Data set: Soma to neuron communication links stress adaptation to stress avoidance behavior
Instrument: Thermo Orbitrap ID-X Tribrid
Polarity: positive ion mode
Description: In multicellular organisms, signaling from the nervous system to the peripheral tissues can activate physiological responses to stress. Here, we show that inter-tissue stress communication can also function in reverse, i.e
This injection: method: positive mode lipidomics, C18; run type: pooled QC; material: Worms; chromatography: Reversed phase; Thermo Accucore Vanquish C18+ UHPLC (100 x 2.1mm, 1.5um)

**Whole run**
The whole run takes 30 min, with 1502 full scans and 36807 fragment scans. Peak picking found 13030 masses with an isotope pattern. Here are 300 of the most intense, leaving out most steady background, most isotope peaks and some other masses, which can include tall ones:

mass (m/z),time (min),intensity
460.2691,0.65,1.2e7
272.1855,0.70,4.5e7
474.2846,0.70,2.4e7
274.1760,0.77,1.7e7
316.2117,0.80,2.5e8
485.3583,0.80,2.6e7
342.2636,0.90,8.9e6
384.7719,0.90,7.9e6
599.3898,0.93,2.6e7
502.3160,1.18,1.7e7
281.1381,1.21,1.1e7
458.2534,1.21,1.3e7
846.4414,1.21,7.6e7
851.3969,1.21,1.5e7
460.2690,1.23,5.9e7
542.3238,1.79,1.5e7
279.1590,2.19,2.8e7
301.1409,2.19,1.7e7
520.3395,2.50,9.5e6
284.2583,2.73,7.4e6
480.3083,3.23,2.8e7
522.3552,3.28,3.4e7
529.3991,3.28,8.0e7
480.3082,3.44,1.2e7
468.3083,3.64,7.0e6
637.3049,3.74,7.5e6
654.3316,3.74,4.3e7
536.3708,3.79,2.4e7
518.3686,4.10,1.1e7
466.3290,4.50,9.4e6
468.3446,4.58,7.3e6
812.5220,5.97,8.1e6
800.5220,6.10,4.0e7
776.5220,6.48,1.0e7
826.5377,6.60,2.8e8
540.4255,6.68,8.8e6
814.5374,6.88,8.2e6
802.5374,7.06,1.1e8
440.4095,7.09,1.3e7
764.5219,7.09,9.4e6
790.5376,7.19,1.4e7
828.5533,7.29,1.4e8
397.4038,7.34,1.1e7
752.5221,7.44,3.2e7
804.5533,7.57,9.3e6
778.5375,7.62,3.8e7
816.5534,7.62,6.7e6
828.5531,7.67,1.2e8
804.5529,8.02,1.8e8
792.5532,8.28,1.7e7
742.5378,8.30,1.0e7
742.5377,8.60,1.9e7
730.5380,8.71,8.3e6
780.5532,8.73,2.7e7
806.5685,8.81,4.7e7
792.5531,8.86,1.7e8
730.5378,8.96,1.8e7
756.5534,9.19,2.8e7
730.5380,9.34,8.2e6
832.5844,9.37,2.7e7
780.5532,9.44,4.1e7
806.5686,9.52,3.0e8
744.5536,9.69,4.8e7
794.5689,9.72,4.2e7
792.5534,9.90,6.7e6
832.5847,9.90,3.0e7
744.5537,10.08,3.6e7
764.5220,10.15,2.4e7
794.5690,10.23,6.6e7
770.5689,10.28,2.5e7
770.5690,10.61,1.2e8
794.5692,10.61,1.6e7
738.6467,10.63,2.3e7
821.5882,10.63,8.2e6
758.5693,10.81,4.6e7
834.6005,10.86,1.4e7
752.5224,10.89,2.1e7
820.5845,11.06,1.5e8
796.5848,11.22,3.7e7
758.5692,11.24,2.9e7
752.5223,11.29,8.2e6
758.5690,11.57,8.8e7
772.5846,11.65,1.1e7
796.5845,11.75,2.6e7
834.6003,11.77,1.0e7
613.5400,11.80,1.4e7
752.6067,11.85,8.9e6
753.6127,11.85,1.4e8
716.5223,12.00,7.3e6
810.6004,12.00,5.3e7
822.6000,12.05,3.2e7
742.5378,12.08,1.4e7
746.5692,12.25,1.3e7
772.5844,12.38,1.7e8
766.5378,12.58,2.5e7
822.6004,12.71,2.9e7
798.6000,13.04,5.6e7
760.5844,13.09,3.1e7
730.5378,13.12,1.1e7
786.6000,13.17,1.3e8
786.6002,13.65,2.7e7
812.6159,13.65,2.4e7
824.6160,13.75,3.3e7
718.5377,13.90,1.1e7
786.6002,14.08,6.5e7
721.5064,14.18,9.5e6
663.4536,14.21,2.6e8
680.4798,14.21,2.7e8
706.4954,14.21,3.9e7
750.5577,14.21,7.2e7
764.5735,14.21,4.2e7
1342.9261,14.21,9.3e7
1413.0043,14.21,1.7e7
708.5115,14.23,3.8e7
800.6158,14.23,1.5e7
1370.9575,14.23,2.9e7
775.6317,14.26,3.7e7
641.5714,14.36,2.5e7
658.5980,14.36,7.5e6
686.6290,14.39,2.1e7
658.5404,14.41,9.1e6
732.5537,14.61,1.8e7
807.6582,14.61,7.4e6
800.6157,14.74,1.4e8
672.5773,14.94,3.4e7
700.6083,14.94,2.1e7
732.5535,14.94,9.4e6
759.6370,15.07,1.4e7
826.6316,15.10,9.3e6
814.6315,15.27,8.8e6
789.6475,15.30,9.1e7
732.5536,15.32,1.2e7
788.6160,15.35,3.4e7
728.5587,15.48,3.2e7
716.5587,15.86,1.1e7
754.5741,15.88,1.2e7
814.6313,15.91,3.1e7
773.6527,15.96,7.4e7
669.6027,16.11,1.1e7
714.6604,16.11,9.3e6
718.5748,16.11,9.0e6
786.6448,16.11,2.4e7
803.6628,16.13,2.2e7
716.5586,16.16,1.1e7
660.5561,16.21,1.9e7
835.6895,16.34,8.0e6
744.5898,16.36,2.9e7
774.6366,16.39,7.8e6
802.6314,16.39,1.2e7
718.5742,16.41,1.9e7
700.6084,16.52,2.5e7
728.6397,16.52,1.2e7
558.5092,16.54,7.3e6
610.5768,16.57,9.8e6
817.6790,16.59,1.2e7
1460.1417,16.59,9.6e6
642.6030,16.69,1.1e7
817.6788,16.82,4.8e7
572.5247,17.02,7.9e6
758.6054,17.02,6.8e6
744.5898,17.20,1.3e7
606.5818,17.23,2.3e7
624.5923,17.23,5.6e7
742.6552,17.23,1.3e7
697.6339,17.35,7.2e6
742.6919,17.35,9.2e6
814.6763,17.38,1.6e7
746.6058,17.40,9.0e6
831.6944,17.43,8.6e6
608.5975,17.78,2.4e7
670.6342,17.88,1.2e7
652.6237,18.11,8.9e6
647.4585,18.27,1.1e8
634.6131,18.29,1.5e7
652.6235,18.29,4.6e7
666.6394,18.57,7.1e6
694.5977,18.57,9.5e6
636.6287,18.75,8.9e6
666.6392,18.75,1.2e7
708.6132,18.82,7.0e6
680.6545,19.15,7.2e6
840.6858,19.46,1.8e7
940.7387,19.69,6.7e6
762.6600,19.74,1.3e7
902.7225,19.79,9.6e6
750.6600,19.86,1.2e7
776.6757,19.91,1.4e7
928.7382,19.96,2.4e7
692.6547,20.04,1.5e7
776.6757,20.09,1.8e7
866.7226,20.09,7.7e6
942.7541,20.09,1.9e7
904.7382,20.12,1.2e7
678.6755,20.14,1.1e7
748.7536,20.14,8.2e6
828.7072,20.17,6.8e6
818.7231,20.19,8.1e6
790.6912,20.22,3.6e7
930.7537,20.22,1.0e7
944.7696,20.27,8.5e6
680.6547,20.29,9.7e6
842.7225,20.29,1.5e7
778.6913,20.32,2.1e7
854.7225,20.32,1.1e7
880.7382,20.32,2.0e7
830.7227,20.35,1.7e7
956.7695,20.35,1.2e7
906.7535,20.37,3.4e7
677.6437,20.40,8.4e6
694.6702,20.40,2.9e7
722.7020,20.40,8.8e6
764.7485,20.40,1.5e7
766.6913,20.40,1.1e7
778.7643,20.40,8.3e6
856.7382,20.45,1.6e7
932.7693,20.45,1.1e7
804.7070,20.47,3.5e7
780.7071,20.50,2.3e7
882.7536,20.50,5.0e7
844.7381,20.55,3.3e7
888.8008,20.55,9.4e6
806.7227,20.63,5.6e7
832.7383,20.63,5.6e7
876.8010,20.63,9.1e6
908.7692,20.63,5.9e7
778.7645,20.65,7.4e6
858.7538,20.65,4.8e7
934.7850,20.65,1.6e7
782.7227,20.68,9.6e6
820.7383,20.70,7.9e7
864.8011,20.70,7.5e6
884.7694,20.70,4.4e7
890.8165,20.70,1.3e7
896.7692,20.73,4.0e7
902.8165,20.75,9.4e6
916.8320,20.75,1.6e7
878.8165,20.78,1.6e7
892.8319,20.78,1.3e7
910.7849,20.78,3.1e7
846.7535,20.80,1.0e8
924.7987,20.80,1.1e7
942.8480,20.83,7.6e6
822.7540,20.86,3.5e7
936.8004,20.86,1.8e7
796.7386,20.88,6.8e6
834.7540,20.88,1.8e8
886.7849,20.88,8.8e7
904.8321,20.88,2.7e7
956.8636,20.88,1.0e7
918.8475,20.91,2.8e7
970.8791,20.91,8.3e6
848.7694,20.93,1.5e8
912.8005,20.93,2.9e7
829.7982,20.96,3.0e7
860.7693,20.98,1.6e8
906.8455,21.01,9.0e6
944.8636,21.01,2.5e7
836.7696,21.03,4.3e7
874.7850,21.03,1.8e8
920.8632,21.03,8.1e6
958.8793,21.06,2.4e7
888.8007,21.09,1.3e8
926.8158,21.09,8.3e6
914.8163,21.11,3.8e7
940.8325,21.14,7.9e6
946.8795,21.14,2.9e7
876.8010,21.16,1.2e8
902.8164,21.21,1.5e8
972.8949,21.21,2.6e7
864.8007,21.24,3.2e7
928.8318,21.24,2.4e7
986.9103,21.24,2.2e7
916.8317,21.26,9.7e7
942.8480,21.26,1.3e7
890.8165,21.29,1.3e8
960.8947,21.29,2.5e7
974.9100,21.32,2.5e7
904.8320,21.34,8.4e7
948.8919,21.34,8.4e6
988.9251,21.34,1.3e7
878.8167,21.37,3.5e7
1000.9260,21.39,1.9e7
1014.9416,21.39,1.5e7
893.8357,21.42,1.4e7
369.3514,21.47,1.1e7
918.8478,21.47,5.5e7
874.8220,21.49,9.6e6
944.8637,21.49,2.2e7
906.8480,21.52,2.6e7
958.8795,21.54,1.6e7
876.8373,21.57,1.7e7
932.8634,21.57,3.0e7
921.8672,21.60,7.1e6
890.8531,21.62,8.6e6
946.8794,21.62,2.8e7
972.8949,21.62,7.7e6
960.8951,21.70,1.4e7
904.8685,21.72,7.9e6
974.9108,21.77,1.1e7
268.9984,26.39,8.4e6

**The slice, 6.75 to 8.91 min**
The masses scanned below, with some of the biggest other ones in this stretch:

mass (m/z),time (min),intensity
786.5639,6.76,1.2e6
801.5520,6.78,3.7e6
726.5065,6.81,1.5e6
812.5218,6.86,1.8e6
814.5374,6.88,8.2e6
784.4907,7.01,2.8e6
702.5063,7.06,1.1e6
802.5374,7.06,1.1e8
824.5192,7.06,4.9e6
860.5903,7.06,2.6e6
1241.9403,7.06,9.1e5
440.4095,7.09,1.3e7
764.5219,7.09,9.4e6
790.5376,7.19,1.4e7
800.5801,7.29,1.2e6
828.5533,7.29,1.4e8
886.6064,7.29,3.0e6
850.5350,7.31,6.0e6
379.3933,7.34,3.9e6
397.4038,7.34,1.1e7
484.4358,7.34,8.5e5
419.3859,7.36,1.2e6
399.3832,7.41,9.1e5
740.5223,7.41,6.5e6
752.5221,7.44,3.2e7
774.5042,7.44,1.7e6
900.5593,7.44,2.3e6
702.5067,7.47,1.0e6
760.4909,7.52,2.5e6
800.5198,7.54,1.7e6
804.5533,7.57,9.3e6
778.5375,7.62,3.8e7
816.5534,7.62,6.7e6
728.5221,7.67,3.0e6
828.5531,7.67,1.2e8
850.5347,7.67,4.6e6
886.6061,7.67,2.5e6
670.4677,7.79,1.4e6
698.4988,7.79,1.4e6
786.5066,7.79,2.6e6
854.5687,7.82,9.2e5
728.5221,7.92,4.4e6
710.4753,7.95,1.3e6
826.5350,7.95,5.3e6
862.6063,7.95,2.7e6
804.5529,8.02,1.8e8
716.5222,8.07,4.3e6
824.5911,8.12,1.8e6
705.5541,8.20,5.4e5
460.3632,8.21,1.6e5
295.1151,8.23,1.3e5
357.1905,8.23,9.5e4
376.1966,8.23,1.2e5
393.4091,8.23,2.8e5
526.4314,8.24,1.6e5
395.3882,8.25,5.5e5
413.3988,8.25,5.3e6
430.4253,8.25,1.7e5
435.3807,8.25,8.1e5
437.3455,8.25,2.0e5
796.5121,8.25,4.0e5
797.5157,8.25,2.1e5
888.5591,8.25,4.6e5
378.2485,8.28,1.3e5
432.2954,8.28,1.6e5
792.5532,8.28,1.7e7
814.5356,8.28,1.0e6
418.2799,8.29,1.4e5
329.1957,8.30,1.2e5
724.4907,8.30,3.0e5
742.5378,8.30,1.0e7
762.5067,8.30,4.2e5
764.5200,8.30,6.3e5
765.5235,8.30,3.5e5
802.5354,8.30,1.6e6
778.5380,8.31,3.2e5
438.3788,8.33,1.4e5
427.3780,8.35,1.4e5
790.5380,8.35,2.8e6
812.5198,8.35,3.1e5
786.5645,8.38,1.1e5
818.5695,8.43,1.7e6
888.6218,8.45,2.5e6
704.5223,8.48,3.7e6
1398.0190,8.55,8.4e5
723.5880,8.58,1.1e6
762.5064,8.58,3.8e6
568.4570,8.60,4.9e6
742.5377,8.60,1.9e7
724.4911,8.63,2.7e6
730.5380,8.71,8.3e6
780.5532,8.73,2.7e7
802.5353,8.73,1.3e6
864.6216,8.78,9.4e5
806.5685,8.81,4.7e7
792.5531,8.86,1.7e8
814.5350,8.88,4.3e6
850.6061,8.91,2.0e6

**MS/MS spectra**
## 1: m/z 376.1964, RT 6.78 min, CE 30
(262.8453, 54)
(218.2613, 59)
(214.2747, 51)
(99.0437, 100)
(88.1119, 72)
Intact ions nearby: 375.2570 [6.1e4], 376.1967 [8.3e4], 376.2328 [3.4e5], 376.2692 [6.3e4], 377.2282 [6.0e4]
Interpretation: Best ion formula, uncertain: C17H30NO8+. This scan alone may not settle the call. Confidence 0.83. The spectrum may be mixed.
Peak formulas, by exact mass: m/z 99.0437 C5H7O2+; m/z 88.1119 C5H14N+

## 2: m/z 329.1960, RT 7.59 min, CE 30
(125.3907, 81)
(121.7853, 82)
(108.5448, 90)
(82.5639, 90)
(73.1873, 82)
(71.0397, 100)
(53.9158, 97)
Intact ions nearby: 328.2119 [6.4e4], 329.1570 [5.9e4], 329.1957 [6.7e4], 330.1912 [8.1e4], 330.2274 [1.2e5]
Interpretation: Best ion formula, uncertain: C17H29O6+. This ion alone may not settle the call. Some main peaks are unassigned, so the spectrum may be mixed. The spectrum may be mixed.

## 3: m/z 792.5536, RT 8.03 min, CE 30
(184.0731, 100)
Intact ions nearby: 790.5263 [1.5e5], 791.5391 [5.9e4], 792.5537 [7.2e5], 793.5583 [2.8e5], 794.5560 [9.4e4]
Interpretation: Best ion formula, uncertain: C45H79NO8P+.
Peak formulas, by exact mass: m/z 184.0731 C5H15NO4P+

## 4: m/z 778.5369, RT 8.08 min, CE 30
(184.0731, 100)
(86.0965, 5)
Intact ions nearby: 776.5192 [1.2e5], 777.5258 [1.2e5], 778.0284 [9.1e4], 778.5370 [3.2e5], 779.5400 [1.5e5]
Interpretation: Fragments are those of a phosphatidylcholine. Mass fits PC 36:6, C44H76NO8P, as [M+H]+.
Peak formulas, by exact mass: m/z 184.0731 C5H15NO4P+; m/z 86.0965 C5H12N+

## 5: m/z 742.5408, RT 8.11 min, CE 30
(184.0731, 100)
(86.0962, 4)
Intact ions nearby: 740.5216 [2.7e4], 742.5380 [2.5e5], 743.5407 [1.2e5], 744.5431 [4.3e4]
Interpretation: The ion is C41H77NO8P+. Confidence 1.00. Likely class: Glycerophospholipids.
Peak formulas, by exact mass: m/z 184.0731 C5H15NO4P+; m/z 86.0962 C5H12N+

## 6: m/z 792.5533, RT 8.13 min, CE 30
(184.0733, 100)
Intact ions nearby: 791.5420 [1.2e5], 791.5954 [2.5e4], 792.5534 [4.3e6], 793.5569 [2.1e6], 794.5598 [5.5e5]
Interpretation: Best ion formula, uncertain: C45H79NO8P+.
Peak formulas, by exact mass: m/z 184.0733 C5H15NO4P+

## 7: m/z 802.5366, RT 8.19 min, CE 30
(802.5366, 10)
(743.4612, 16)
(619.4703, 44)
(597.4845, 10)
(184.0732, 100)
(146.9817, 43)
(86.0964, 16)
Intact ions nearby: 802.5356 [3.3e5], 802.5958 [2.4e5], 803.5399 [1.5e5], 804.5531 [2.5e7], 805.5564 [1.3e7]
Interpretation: The ion is C44H78NNaO8P+. Confidence 0.94. Likely class: Glycerophospholipids.
Peak formulas, by exact mass: m/z 802.5366 C44H78NNaO8P+ (precursor); m/z 743.4612 C41H69NaO8P+ (loss of C3H9N); m/z 146.9817 C2H5NaO4P+; m/z 86.0964 C5H12N+

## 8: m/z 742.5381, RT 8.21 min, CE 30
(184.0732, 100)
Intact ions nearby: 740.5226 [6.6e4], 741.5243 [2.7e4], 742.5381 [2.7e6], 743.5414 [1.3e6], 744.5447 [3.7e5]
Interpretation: C41H77NO8P+; most likely C41H76NO8P as [M+H]+. No structure assigned. Confidence 0.95. Likely class: Glycerophospholipids.
Peak formulas, by exact mass: m/z 184.0732 C5H15NO4P+

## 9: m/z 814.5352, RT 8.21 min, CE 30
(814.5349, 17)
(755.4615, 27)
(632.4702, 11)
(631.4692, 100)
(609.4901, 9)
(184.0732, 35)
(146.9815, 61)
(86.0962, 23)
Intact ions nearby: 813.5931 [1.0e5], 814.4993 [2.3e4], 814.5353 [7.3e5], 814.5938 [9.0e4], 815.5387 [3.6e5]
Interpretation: C45H78NNaO8P+; most likely C45H78NO8P as [M+Na]+. No structure assigned. Confidence 0.99. Likely class: Glycerophospholipids.
Peak formulas, by exact mass: m/z 814.5349 C45H78NNaO8P+ (precursor); m/z 755.4615 C42H69NaO8P+ (loss of C3H9N); m/z 146.9815 C2H5NaO4P+; m/z 86.0962 C5H12N+

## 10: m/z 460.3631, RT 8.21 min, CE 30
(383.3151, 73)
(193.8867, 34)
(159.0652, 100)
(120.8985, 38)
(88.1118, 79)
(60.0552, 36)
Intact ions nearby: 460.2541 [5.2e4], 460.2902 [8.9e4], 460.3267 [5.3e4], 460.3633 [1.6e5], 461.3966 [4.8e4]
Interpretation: The ion is C25H50NO6+. Confidence 0.96.
Peak formulas, by exact mass: m/z 383.3151 C23H43O4+ (loss of C2H7NO2); m/z 159.0652 C7H11O4+

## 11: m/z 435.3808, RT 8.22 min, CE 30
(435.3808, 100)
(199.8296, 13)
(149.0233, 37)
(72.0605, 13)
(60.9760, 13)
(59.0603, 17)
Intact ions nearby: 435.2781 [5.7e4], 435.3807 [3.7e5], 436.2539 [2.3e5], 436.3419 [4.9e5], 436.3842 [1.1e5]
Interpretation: Best ion formula, uncertain: C26H52NaO3+. This ion alone may not settle the call.

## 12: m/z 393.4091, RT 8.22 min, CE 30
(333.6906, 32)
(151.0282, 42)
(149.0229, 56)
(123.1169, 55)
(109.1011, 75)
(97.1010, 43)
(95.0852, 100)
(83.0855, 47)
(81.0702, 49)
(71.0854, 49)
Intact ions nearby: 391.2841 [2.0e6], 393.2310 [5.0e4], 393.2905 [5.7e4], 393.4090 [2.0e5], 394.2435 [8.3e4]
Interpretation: Best ion formula, uncertain: C27H53O+. This scan alone may not settle the call. Confidence 0.69. The spectrum may be mixed.
Peak formulas, by exact mass: m/z 123.1169 C9H15+; m/z 109.1011 C8H13+; m/z 97.1010 C7H13+; m/z 95.0852 C7H11+; m/z 83.0855 C6H11+; m/z 81.0702 C6H9+; m/z 71.0854 C5H11+

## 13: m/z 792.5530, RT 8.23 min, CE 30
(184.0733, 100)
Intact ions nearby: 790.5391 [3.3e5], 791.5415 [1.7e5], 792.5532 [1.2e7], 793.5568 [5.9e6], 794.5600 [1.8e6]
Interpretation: Best ion formula, uncertain: C45H79NO8P+.
Peak formulas, by exact mass: m/z 184.0733 C5H15NO4P+

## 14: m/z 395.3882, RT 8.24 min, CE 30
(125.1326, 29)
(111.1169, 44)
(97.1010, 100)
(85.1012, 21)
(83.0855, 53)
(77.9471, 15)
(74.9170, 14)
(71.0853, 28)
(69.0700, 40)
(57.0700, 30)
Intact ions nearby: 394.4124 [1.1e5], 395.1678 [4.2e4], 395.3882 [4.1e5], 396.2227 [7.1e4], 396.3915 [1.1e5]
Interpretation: The ion is C26H51O2+. Confidence 0.98.
Peak formulas, by exact mass: m/z 125.1326 C9H17+; m/z 111.1169 C8H15+; m/z 97.1010 C7H13+; m/z 85.1012 C6H13+; m/z 83.0855 C6H11+; m/z 71.0853 C5H11+; m/z 69.0700 C5H9+; m/z 57.0700 C4H9+

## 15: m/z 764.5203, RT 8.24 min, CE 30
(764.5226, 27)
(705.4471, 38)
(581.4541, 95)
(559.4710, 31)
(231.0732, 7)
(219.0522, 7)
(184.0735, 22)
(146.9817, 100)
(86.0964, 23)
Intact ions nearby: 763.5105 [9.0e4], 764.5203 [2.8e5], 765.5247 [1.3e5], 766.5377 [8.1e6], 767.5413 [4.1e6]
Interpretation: C41H76NNaO8P+; most likely C41H76NO8P as [M+Na]+. No structure assigned. Confidence 0.97. Likely class: Glycerophospholipids.
Peak formulas, by exact mass: m/z 764.5226 C41H76NNaO8P+ (precursor); m/z 705.4471 C38H67NaO8P+ (loss of C3H9N); m/z 559.4710 C36H63O4+; m/z 146.9817 C2H5NaO4P+; m/z 86.0964 C5H12N+

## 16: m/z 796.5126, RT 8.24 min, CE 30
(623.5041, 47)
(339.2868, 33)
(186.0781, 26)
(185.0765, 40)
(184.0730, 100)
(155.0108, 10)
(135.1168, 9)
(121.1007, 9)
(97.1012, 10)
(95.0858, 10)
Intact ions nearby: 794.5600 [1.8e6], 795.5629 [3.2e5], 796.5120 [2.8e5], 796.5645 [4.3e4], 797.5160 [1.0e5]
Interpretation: C43H75NO10P+; most likely C43H74NO10P as [M+H]+. No structure assigned. Confidence 0.71. Likely class: Glycerophospholipids.
Peak formulas, by exact mass: m/z 623.5041 C41H67O4+; m/z 184.0730 C5H15NO4P+; m/z 155.0108 C3H8O5P+; m/z 135.1168 C10H15+; m/z 121.1007 C9H13+; m/z 97.1012 C7H13+; m/z 95.0858 C7H11+

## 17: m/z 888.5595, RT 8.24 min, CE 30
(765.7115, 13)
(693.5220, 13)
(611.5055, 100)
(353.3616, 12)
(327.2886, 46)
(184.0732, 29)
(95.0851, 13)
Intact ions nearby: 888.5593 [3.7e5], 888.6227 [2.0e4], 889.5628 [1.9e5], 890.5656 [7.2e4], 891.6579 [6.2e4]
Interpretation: Best ion formula, uncertain: C46H83NO13P+. Confidence 0.73.
Peak formulas, by exact mass: m/z 693.5220 C41H74O6P+; m/z 611.5055 C43H65NO+•; m/z 327.2886 C20H39O3+; m/z 184.0732 C5H15NO4P+; m/z 95.0851 C7H11+

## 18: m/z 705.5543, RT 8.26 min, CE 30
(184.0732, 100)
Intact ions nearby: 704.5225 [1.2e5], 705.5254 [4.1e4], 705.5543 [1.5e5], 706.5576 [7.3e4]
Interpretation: Best ion formula, uncertain: C38H78N2O7P+. Confidence 0.79.
Peak formulas, by exact mass: m/z 184.0732 C5H15NO4P+

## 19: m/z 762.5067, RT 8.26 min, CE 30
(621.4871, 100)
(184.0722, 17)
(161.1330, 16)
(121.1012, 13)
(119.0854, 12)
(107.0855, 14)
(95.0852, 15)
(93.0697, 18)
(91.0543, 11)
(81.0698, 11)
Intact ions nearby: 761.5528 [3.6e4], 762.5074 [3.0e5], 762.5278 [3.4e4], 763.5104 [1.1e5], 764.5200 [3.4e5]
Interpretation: The ion is C43H73NO8P+. Confidence 1.00. Likely class: Glycerophospholipids.
Peak formulas, by exact mass: m/z 621.4871 C41H65O4+; m/z 184.0722 C5H15NO4P+; m/z 161.1330 C12H17+; m/z 121.1012 C9H13+; m/z 119.0854 C9H11+; m/z 107.0855 C8H11+; m/z 95.0852 C7H11+; m/z 93.0697 C7H9+; m/z 91.0543 C7H7+; m/z 81.0698 C6H9+

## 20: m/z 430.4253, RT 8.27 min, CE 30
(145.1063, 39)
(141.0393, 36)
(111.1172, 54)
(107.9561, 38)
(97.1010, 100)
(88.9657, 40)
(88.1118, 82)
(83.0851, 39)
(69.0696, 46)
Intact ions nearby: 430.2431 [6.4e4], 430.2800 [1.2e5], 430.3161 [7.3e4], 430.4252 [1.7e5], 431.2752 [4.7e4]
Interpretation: Comes out with scan 11, and together they fit one molecule, C26H52O3, as [M+Na]+ there and [M+NH4]+ here. The ion is then C26H56NO3+.
Peak formulas, by exact mass: m/z 111.1172 C8H15+; m/z 97.1010 C7H13+; m/z 88.1118 C5H14N+; m/z 83.0851 C6H11+; m/z 69.0696 C5H9+

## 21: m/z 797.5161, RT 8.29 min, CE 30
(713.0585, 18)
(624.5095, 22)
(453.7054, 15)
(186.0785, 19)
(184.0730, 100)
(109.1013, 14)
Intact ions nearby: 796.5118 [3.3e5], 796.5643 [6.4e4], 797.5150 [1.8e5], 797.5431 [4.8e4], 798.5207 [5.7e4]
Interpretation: Likely the lipid PS 37:5 (C43H74NO10P, [M+H]+). What was isolated is the M+1 isotope of that ion. Confidence 0.73.

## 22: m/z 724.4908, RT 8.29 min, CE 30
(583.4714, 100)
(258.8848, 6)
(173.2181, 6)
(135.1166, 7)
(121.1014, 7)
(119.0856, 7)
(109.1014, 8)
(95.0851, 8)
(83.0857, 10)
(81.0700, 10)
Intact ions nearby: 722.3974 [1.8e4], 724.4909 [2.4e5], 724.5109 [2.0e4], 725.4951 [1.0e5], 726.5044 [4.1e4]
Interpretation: Lipid: PE 35:5 (C40H70NO8P, [M+H]+). Sum composition; the individual chains are not resolved.
Peak formulas, by exact mass: m/z 583.4714 C38H63O4+; m/z 135.1166 C10H15+; m/z 121.1014 C9H13+; m/z 119.0856 C9H11+; m/z 109.1014 C8H13+; m/z 95.0851 C7H11+; m/z 83.0857 C6H11+; m/z 81.0700 C6H9+

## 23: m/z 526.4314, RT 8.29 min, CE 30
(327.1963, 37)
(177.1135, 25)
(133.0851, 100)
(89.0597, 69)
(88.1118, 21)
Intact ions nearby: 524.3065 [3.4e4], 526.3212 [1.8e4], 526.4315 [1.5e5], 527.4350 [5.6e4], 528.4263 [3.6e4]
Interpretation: The ion is C27H60NO8+. Confidence 0.94. Likely class: Organooxygen compounds.

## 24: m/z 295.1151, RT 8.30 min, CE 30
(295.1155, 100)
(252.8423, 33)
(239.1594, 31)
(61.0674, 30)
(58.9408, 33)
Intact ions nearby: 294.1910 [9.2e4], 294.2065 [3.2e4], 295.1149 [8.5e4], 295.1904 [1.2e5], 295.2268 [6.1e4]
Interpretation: Best ion formula, uncertain: C13H20NaO6+. This ion alone may not settle the call. Some main peaks are unassigned, so the spectrum may be mixed. The spectrum may be mixed.

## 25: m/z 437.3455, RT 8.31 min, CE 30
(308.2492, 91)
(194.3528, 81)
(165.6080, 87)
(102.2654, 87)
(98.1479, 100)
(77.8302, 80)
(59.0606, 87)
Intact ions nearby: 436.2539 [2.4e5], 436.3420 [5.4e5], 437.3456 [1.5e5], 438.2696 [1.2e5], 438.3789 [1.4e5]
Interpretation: The ion is C26H46NO4+. What was isolated is the M+1 isotope of that ion.

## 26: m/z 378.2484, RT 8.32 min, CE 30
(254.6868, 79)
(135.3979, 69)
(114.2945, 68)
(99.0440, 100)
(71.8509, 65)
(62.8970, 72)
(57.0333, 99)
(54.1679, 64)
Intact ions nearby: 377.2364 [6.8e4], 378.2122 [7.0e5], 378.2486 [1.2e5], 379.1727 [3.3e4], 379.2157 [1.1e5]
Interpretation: Best ion formula, uncertain: C18H36NO7+. Some main peaks are unassigned, so the spectrum may be mixed. The spectrum may be mixed.

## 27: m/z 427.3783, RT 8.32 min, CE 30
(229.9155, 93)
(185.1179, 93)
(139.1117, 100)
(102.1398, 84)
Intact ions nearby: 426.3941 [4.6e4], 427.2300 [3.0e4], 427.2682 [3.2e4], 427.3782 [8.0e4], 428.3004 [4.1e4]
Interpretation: Best ion formula, uncertain: C26H51O4+. The spectrum may be mixed.

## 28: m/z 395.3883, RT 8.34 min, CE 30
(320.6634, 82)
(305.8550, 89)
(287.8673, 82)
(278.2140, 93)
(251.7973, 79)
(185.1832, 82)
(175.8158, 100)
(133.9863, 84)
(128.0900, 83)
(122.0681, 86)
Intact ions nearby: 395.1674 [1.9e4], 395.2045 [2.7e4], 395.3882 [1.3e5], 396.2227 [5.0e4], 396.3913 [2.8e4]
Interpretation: The ion is C26H51O2+. This scan alone may not settle the call. Some main peaks are unassigned, so the spectrum may be mixed.

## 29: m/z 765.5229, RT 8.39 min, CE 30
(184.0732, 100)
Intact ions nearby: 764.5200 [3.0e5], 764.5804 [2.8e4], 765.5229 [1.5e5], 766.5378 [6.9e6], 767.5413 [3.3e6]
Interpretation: The ion is C41H76NNaO8P+. Confidence 0.95. Likely class: Glycerophospholipids. What was isolated is the M+1 isotope of that ion.

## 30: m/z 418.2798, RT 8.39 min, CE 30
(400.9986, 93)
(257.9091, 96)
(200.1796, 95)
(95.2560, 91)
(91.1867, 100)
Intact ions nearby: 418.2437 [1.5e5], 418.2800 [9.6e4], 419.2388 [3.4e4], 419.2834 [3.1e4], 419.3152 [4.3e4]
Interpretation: Best ion formula, uncertain: C21H40NO7+. This scan alone may not settle the call. Some main peaks are unassigned, so the spectrum may be mixed. The spectrum may be mixed.

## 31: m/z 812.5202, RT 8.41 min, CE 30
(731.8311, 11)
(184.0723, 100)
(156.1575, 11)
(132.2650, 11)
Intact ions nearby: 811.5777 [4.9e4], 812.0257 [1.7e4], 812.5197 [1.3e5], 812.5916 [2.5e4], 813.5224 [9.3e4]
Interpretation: The ion is C45H76NNaO8P+. Confidence 0.98. Likely class: Glycerophospholipids. This ion alone may not settle the call.

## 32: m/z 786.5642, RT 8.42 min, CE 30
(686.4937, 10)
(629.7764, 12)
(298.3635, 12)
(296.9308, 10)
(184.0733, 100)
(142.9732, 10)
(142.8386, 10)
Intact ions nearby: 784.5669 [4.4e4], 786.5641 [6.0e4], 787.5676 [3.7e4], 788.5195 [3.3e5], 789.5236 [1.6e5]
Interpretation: C43H81NO9P+; most likely C43H80NO9P as [M+H]+. No structure assigned. Confidence 0.75.
Peak formulas, by exact mass: m/z 184.0733 C5H15NO4P+; m/z 142.9732 CH4O6P+

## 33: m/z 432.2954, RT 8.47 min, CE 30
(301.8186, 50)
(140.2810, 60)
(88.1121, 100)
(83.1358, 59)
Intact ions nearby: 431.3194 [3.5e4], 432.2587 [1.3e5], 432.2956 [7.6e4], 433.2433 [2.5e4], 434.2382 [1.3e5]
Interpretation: Best ion formula, uncertain: C22H42NO7+. This scan alone may not settle the call. Some main peaks are unassigned, so the spectrum may be mixed. The spectrum may be mixed.

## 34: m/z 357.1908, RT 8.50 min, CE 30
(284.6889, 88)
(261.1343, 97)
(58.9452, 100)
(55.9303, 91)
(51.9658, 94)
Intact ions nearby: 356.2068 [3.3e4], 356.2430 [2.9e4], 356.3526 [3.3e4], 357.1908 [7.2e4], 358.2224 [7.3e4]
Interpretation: Best ion formula, uncertain: C18H29O7+. This ion alone may not settle the call. Some main peaks are unassigned, so the spectrum may be mixed.

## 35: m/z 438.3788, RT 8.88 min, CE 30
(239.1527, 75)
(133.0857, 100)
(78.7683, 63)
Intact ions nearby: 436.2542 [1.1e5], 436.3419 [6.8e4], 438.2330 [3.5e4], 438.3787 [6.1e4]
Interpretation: C23H52NO6+; most likely C23H48O6 as [M+NH4]+. No structure assigned.

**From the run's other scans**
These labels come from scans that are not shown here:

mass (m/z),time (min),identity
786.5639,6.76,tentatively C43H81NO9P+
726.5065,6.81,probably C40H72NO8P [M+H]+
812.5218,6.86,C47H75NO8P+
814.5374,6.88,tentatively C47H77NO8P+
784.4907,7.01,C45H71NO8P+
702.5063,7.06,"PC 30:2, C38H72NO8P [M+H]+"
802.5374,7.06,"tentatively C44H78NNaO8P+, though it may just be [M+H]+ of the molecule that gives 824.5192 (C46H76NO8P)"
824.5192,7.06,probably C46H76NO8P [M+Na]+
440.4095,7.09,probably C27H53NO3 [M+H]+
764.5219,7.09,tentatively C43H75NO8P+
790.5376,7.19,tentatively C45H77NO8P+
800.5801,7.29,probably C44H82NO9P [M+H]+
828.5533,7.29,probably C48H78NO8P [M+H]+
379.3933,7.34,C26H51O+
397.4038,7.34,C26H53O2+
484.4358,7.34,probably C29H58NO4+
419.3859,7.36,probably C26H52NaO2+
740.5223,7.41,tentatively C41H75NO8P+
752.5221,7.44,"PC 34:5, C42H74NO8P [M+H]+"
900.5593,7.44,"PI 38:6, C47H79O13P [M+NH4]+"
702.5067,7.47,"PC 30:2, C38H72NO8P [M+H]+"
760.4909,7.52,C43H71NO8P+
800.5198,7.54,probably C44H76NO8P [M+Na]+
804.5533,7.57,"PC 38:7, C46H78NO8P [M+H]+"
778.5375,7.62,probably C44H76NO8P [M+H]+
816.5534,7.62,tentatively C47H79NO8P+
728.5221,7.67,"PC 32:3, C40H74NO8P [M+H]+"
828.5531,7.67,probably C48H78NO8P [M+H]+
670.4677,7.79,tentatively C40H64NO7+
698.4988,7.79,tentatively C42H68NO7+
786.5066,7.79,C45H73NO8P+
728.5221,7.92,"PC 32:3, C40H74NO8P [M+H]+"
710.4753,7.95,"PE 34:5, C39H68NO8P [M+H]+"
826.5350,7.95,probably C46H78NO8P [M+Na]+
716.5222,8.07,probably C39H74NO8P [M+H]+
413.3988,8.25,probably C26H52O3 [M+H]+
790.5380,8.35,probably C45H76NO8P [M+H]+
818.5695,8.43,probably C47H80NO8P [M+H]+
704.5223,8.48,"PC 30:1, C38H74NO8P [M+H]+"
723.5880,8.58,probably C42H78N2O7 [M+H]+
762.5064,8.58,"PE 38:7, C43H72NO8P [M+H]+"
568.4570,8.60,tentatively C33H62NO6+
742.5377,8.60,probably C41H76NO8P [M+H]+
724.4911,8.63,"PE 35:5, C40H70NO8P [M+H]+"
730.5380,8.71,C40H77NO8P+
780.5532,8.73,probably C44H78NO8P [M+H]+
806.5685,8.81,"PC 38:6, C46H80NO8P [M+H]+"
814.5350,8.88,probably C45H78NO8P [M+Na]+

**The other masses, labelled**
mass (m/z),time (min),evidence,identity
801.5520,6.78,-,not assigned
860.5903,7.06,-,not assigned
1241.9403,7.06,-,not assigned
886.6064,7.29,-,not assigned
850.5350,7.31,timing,probably [M+Na]+ of the molecule that gives 828.5533 (C48H78NO8P)
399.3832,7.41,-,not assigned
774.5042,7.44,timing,probably [M+Na]+ of the molecule that gives 752.5221 (PC 34:5)
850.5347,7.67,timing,probably [M+Na]+ of the molecule that gives 828.5531 (C48H78NO8P)
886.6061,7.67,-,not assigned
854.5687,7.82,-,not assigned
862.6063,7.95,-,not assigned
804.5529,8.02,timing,probably [M+H]+ of the molecule that gives 826.5350 (C46H78NO8P)
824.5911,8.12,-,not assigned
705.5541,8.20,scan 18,tentatively C38H78N2O7P+
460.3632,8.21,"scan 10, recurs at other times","C25H50NO6+ (perhaps background, or a peak's tail)"
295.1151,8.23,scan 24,tentatively C13H20NaO6+ (the spectrum may be mixed)
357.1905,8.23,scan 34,tentatively C18H29O7+ (the spectrum may be mixed)
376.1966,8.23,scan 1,tentatively C17H30NO8+ (the spectrum may be mixed)
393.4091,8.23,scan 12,tentatively C27H53O+ (the spectrum may be mixed)
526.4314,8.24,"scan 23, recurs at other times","C27H60NO8+ (perhaps background, or a peak's tail)"
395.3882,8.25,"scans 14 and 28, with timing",probably [M+H-H2O]+ of the molecule that gives 413.3988 (C26H52O3)
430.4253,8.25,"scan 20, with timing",probably [M+NH4]+ of the molecule that gives 413.3988 (C26H52O3)
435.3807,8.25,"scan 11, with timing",probably [M+Na]+ of the molecule that gives 413.3988 (C26H52O3)
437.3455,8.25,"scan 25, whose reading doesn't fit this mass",not assigned
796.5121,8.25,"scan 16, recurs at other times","probably C43H74NO10P [M+H]+ (perhaps background, or a peak's tail)"
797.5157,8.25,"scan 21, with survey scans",probably an isotope peak of 796.5121
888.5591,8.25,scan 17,tentatively C46H83NO13P+
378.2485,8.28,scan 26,tentatively C18H36NO7+ (the spectrum may be mixed)
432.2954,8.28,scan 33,tentatively C22H42NO7+ (the spectrum may be mixed)
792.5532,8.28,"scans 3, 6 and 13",tentatively C45H79NO8P+
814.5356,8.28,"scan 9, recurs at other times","probably C45H78NO8P [M+Na]+ (perhaps background, or a peak's tail)"
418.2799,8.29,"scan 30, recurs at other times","tentatively C21H40NO7+ (the spectrum may be mixed) (perhaps background, or a peak's tail)"
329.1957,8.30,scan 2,tentatively C17H29O6+ (the spectrum may be mixed)
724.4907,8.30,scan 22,"PE 35:5, C40H70NO8P [M+H]+"
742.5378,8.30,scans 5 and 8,probably C41H76NO8P [M+H]+
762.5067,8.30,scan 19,C43H73NO8P+
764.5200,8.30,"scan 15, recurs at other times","probably C41H76NO8P [M+Na]+ (perhaps background, or a peak's tail)"
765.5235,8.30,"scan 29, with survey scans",probably an isotope peak of 764.5200
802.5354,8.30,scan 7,C44H78NNaO8P+
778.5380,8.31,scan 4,"PC 36:6, C44H76NO8P [M+H]+"
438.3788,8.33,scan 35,probably C23H48O6 [M+NH4]+
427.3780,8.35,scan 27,tentatively C26H51O4+ (the spectrum may be mixed)
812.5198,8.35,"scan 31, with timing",probably [M+Na]+ of the molecule that gives 790.5380 (C45H76NO8P)
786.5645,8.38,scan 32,probably C43H80NO9P [M+H]+
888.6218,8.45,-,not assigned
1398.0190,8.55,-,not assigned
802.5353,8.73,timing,probably [M+Na]+ of the molecule that gives 780.5532 (C44H78NO8P)
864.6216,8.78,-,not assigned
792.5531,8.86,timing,probably [M+H]+ of the molecule that gives 814.5350 (C45H78NO8P)
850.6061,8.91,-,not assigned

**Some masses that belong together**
- At 7.29 min, 2 masses probably come from one molecule, C48H78NO8P: 828.5533 [M+H]+ and 850.5350 [M+Na]+.
- At 7.44 min, 2 masses probably come from one molecule, PC 34:5 (C42H74NO8P): 752.5221 [M+H]+ and 774.5042 [M+Na]+.
- At 7.67 min, 2 masses probably come from one molecule, C48H78NO8P: 828.5531 [M+H]+ and 850.5347 [M+Na]+.
- At 7.95 min, 2 masses probably come from one molecule, C46H78NO8P: 826.5350 [M+Na]+ and 804.5529 [M+H]+.
- At 8.25 min, 4 masses probably come from one molecule, C26H52O3: 413.3988 [M+H]+, 435.3807 [M+Na]+, 430.4253 [M+NH4]+ and 395.3882 [M+H-H2O]+.
- At 8.35 min, 2 masses probably come from one molecule, C45H76NO8P: 790.5380 [M+H]+ and 812.5198 [M+Na]+.
- At 8.73 min, 2 masses probably come from one molecule, C44H78NO8P: 780.5532 [M+H]+ and 802.5353 [M+Na]+.
- At 8.88 min, 2 masses probably come from one molecule, C45H78NO8P: 814.5350 [M+Na]+ and 792.5531 [M+H]+.